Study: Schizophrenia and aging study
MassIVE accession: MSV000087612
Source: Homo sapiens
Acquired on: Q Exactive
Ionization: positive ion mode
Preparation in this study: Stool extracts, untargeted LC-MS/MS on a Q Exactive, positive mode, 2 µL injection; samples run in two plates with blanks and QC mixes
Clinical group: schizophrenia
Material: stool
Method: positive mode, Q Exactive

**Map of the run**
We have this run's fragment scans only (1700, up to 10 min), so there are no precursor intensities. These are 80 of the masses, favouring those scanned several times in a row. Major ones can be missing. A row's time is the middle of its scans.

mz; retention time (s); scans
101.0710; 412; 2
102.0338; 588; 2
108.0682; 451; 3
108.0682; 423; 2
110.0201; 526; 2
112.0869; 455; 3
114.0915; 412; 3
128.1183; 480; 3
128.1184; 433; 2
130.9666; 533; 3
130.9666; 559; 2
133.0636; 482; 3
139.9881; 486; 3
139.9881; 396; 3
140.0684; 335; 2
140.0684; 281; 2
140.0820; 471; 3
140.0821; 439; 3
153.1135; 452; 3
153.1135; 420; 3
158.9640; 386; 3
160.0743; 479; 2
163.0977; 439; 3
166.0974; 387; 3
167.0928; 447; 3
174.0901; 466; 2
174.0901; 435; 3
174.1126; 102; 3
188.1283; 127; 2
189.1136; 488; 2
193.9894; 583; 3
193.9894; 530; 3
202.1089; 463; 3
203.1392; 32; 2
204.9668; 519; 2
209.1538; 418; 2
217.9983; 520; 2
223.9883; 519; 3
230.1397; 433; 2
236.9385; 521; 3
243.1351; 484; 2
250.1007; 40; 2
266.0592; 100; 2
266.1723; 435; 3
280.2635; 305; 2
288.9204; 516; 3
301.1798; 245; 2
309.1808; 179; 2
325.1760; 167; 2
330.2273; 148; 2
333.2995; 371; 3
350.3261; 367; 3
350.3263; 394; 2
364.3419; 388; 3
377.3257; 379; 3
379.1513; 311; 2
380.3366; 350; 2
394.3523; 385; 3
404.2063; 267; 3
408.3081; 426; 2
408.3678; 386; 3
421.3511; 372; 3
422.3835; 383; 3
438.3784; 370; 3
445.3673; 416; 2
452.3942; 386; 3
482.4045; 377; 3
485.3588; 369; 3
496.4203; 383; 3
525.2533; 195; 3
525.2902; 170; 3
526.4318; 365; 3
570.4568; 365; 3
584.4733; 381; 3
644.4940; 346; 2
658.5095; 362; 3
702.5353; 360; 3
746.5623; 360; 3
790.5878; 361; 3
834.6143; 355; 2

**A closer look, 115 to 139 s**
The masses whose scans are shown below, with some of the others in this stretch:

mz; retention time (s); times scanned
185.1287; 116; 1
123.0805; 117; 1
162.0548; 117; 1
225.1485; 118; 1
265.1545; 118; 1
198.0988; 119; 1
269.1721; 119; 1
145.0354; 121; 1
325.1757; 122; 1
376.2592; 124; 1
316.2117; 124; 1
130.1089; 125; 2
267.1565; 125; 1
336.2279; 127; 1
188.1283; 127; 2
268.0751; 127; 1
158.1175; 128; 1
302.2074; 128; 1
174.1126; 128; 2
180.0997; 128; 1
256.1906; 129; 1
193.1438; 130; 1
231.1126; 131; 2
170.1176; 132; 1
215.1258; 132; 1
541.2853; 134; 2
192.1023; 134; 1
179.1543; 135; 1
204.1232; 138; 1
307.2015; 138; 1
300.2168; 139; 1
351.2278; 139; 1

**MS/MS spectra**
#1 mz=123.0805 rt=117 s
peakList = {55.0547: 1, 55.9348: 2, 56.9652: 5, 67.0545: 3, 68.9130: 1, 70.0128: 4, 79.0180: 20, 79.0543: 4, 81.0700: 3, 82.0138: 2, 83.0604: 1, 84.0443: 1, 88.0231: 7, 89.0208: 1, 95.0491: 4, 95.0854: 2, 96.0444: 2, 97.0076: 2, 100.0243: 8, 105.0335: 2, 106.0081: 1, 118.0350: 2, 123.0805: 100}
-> Likely formula C8H10O ([M+H]+, ion C8H11O+). (p = 0.96).
Assigned peaks: 123.0805 C8H11O+ (precursor); 95.0854 C7H11+; 95.0491 C6H7O+; 81.0700 C6H9+; 79.0543 C6H7+; 79.0180 C5H3O+; 67.0545 C5H7+; 55.0547 C4H7+

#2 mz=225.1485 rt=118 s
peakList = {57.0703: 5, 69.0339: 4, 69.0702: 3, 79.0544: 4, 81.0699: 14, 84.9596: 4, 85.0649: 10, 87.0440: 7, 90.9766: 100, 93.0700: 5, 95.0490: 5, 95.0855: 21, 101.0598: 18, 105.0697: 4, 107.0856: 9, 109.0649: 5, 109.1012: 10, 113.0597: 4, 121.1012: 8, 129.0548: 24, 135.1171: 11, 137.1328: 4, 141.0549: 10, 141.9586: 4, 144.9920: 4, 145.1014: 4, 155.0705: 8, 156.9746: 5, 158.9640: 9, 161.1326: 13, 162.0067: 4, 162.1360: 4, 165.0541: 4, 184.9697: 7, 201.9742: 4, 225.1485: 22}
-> Likely formula C13H20O3 ([M+H]+, ion C13H21O3+). (p = 0.86).
Possible structures for C13H20O3 [M+H]+ (probability): Furfuryl octanoate, CCCCCCCC(=O)OCc1ccco1 15%; none of these 85%
Assigned peaks: 225.1485 C13H21O3+ (precursor); 161.1326 C12H17+; 155.0705 C8H11O3+; 141.0549 C7H9O3+; 135.1171 C10H15+; 129.0548 C6H9O3+; 121.1012 C9H13+; 113.0597 C6H9O2+; 109.1012 C8H13+; 109.0649 C7H9O+; 107.0856 C8H11+; 105.0697 C8H9+; 101.0598 C5H9O2+; 95.0855 C7H11+; 95.0490 C6H7O+; 93.0700 C7H9+; 87.0440 C4H7O2+; 85.0649 C5H9O+; 81.0699 C6H9+; 79.0544 C6H7+; 69.0339 C4H5O+; 57.0703 C4H9+

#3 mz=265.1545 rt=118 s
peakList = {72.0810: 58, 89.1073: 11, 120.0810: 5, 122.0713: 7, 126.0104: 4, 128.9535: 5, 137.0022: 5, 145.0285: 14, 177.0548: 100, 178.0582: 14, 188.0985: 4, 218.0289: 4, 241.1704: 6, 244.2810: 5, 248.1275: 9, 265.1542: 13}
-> Formula C14H20N2O3, ion [M+H]+. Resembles Feruloylputrescine (COc1cc(C=CC(=O)NCCCCN)ccc1O) but not peak for peak; possibly an isomer. Class: Cinnamic acids and derivatives.
Assigned peaks: 265.1542 C14H21N2O3+ (precursor); 248.1275 C14H18NO3+; 177.0548 C10H9O3+; 145.0285 C9H5O2+; 89.1073 C4H13N2+; 72.0810 C4H10N+

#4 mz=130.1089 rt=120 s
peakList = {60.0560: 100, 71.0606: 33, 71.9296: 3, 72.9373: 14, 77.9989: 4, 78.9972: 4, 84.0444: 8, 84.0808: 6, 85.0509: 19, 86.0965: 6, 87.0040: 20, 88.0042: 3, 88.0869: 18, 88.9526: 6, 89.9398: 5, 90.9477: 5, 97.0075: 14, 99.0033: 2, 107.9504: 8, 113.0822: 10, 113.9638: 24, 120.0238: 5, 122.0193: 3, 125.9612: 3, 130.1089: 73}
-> Likely formula C4H11N5 ([M+H]+, ion C4H12N5+). (p = 0.99). Likely class: Organonitrogen compounds.
Assigned peaks: 130.1089 C4H12N5+ (precursor); 113.0822 C4H9N4+; 88.0869 C3H10N3+; 71.0606 C3H7N2+

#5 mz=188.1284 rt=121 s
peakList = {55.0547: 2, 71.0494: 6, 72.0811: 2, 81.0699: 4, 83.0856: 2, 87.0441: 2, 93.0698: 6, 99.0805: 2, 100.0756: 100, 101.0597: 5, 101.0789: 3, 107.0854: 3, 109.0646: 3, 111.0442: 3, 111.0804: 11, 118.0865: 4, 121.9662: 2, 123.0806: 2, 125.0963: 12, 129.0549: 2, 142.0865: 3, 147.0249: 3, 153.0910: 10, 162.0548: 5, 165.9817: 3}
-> The ion is C9H18NO3+. (p = 1.00).
Assigned peaks: 153.0910 C9H13O2+; 125.0963 C8H13O+; 118.0865 C5H12NO2+; 111.0804 C7H11O+; 101.0597 C5H9O2+; 100.0756 C5H10NO+; 93.0698 C7H9+; 81.0699 C6H9+; 71.0494 C4H7O+

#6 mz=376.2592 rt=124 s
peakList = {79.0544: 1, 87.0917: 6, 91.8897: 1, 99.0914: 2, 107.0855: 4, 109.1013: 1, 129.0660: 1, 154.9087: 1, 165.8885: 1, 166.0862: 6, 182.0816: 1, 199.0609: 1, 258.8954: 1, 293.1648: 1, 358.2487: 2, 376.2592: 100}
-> Tentative composition C21H34N3O3+. (p = 0.78).
Assigned peaks: 376.2592 C21H34N3O3+ (precursor); 358.2487 C21H32N3O2+; 182.0816 C9H12NO3+; 166.0862 C9H12NO2+; 129.0660 C5H9N2O2+; 109.1013 C8H13+; 107.0855 C8H11+; 99.0914 C5H11N2+; 87.0917 C4H11N2+; 79.0544 C6H7+

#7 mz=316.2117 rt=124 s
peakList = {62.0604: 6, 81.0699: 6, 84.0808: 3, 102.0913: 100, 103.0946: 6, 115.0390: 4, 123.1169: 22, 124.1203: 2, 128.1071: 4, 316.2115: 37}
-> Likely formula C16H29NO5 ([M+H]+, ion C16H30NO5+). (p = 0.92). Likely class: Fatty Acyls.
Possible structures for C16H29NO5 [M+H]+ (probability): COC(=O)CCC(=O)OCCN1C(C)(C)CC(O)CC1(C)C 11%; CC1(C)CC(OC(=O)CCCC(=O)O)CC(C)(C)N1CCO (in silico) 3%; COC(=O)CCC(=O)OC1CC(C)(C)N(CCO)C(C)(C)C1 (in silico) 3%; none of these 83%
Assigned peaks: 316.2115 C16H30NO5+ (precursor); 123.1169 C9H15+; 115.0390 C5H7O3+; 102.0913 C5H12NO+; 81.0699 C6H9+; 62.0604 C2H8NO+

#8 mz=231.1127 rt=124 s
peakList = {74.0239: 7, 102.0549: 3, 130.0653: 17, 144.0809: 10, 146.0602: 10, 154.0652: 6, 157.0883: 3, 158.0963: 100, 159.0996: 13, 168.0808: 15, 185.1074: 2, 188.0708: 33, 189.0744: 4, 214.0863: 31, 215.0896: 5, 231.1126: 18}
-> Level 2: Tetrahydroharman-3-carboxylic acid | C13H14N2O2 | [M+H]+ | CC1NC(C(=O)O)Cc2c1[nH]c1ccccc21. Class: Alkaloids and derivatives / Harmala alkaloids.
Assigned peaks: 231.1126 C13H15N2O2+ (precursor); 214.0863 C13H12NO2+; 188.0708 C11H10NO2+; 185.1074 C12H13N2+; 168.0808 C12H10N+; 158.0963 C11H12N+; 154.0652 C11H8N+; 146.0602 C9H8NO+; 144.0809 C10H10N+; 130.0653 C9H8N+ indolylmethyl (quinolinium); 102.0549 C4H8NO2+; 74.0239 C2H4NO2+

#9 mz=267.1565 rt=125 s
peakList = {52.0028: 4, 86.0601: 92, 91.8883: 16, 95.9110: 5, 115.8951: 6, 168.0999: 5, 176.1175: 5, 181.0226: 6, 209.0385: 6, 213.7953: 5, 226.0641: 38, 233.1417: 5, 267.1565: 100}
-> Tentative composition C13H24NaO4+. Another ion of the same compound would help confirm this. Much of the strong signal is not assigned to this ion.

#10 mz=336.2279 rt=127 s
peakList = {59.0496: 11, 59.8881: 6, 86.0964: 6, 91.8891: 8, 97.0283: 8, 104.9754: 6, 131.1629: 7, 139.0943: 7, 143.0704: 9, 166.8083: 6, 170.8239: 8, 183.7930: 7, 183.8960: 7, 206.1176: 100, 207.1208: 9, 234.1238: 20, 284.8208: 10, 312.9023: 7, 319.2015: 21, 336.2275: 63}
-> The ion is C18H30N3O3+. (p = 0.92).
Assigned peaks: 336.2275 C18H30N3O3+ (precursor); 319.2015 C18H27N2O3+; 234.1238 C12H16N3O2+; 206.1176 C12H16NO2+; 143.0704 C7H11O3+; 97.0283 C5H5O2+; 86.0964 C5H12N+; 59.0496 C3H7O+

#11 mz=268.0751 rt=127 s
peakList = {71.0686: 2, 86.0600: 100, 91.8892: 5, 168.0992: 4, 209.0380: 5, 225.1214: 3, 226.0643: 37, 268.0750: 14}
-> Likely formula C11H13N3O3S ([M+H]+, ion C11H14N3O3S+). (p = 0.98).
Assigned peaks: 268.0750 C11H14N3O3S+ (precursor); 226.0643 C9H12N3O2S+; 209.0380 C9H9N2O2S+; 86.0600 C4H8NO+

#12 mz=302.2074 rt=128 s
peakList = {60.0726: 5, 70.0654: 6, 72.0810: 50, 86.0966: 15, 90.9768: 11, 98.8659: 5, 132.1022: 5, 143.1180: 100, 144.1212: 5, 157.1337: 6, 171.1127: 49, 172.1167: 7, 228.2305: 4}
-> Likely formula C14H27N3O4 ([M+H]+, ion C14H28N3O4+). (p = 0.98).
Possible structures for C14H27N3O4 [M+H]+ (probability): Ala-Val-Ile, CCC(C)C(NC(=O)C(NC(=O)C(C)N)C(C)C)C(=O)O 18%; Ala-Val-Leu, CC(C)CC(NC(=O)C(NC(=O)C(C)N)C(C)C)C(=O)O 12%; none of these 70%
Assigned peaks: 171.1127 C8H15N2O2+; 157.1337 C8H17N2O+; 143.1180 C7H15N2O+; 132.1022 C6H14NO2+; 86.0966 C5H12N+; 72.0810 C4H10N+; 70.0654 C4H8N+

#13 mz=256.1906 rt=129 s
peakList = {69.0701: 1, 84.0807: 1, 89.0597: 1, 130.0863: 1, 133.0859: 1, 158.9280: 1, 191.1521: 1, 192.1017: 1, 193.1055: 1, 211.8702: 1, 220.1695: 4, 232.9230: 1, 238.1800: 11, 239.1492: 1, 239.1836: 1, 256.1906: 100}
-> Likely formula C14H25NO3 ([M+H]+, ion C14H26NO3+). (p = 0.82).
Assigned peaks: 256.1906 C14H26NO3+ (precursor); 238.1800 C14H24NO2+; 220.1695 C14H22NO+; 130.0863 C6H12NO2+; 84.0807 C5H10N+; 69.0701 C5H9+

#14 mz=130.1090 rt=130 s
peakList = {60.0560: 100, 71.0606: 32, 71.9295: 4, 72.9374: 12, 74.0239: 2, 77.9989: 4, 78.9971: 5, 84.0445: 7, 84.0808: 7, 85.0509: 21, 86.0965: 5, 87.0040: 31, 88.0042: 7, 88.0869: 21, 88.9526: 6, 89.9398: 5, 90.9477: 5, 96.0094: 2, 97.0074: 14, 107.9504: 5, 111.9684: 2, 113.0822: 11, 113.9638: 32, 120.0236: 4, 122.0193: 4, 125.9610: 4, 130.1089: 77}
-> Likely formula C4H11N5 ([M+H]+, ion C4H12N5+). (p = 0.97). Likely class: Organonitrogen compounds.
Assigned peaks: 130.1089 C4H12N5+ (precursor); 113.0822 C4H9N4+; 88.0869 C3H10N3+; 71.0606 C3H7N2+

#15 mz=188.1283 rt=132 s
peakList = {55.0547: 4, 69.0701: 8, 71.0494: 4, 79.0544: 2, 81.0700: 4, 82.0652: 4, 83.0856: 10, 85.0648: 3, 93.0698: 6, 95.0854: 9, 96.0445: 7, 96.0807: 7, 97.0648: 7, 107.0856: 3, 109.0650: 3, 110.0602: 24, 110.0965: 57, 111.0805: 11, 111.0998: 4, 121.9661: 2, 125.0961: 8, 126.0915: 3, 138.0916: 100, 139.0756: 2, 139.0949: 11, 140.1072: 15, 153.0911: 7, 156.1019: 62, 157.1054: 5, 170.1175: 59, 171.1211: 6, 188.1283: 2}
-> Likely formula C9H17NO3 ([M+H]+, ion C9H18NO3+). (p = 0.99).
Assigned peaks: 188.1283 C9H18NO3+ (precursor); 170.1175 C9H16NO2+; 156.1019 C8H14NO2+; 153.0911 C9H13O2+; 140.1072 C8H14NO+; 138.0916 C8H12NO+; 125.0961 C8H13O+; 111.0805 C7H11O+; 110.0965 C7H12N+; 110.0602 C6H8NO+; 97.0648 C6H9O+; 96.0807 C6H10N+; 96.0445 C5H6NO+; 95.0854 C7H11+; 93.0698 C7H9+; 83.0856 C6H11+; 82.0652 C5H8N+; 71.0494 C4H7O+; 69.0701 C5H9+

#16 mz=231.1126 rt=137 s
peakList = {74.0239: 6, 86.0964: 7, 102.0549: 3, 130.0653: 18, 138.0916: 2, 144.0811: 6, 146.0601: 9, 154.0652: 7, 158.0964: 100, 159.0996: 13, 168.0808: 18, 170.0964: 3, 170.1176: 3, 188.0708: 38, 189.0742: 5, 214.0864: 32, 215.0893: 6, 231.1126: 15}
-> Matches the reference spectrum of Tetrahydroharman-3-carboxylic acid. Formula C13H14N2O2, ion [M+H]+, structure CC1NC(C(=O)O)Cc2c1[nH]c1ccccc21. Compound class: Alkaloids and derivatives > Harmala alkaloids.
Assigned peaks: 231.1126 C13H15N2O2+ (precursor); 214.0864 C13H12NO2+; 188.0708 C11H10NO2+; 170.0964 C12H12N+; 168.0808 C12H10N+; 158.0964 C11H12N+; 154.0652 C11H8N+; 146.0601 C9H8NO+; 144.0811 C10H10N+; 130.0653 C9H8N+ indolylmethyl (quinolinium); 102.0549 C4H8NO2+; 74.0239 C2H4NO2+

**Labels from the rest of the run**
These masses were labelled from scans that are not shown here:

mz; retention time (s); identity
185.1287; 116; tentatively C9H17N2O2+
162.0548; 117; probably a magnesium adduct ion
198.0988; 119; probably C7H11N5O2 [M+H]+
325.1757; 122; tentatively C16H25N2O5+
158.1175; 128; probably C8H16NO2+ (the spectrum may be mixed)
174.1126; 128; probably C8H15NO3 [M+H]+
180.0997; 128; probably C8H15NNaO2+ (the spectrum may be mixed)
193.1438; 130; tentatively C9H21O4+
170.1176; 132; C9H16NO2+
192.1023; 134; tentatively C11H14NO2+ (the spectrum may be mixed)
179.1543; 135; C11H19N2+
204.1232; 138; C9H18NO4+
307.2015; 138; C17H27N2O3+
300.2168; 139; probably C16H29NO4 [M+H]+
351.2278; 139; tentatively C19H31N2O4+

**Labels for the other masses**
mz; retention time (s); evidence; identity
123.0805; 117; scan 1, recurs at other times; probably C8H10O [M+H]+ (perhaps background, or a peak's tail)
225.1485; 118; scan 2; probably C13H20O3 [M+H]+
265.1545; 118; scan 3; tentatively Feruloylputrescine or an isomer, C14H20N2O3 [M+H]+
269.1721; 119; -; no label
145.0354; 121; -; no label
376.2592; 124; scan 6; tentatively C21H34N3O3+
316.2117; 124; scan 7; probably C16H29NO5 [M+H]+
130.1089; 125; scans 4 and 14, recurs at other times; probably C4H11N5 [M+H]+ (perhaps background, or a peak's tail)
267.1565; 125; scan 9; tentatively C13H24NaO4+ (the spectrum may be mixed)
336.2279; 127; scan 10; C18H30N3O3+
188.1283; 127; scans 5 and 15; probably C9H17NO3 [M+H]+
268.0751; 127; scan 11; probably C11H13N3O3S [M+H]+
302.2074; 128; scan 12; probably C14H27N3O4 [M+H]+
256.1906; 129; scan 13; probably C14H25NO3 [M+H]+
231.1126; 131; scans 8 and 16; putatively Tetrahydroharman-3-carboxylic acid, C13H14N2O2 [M+H]+
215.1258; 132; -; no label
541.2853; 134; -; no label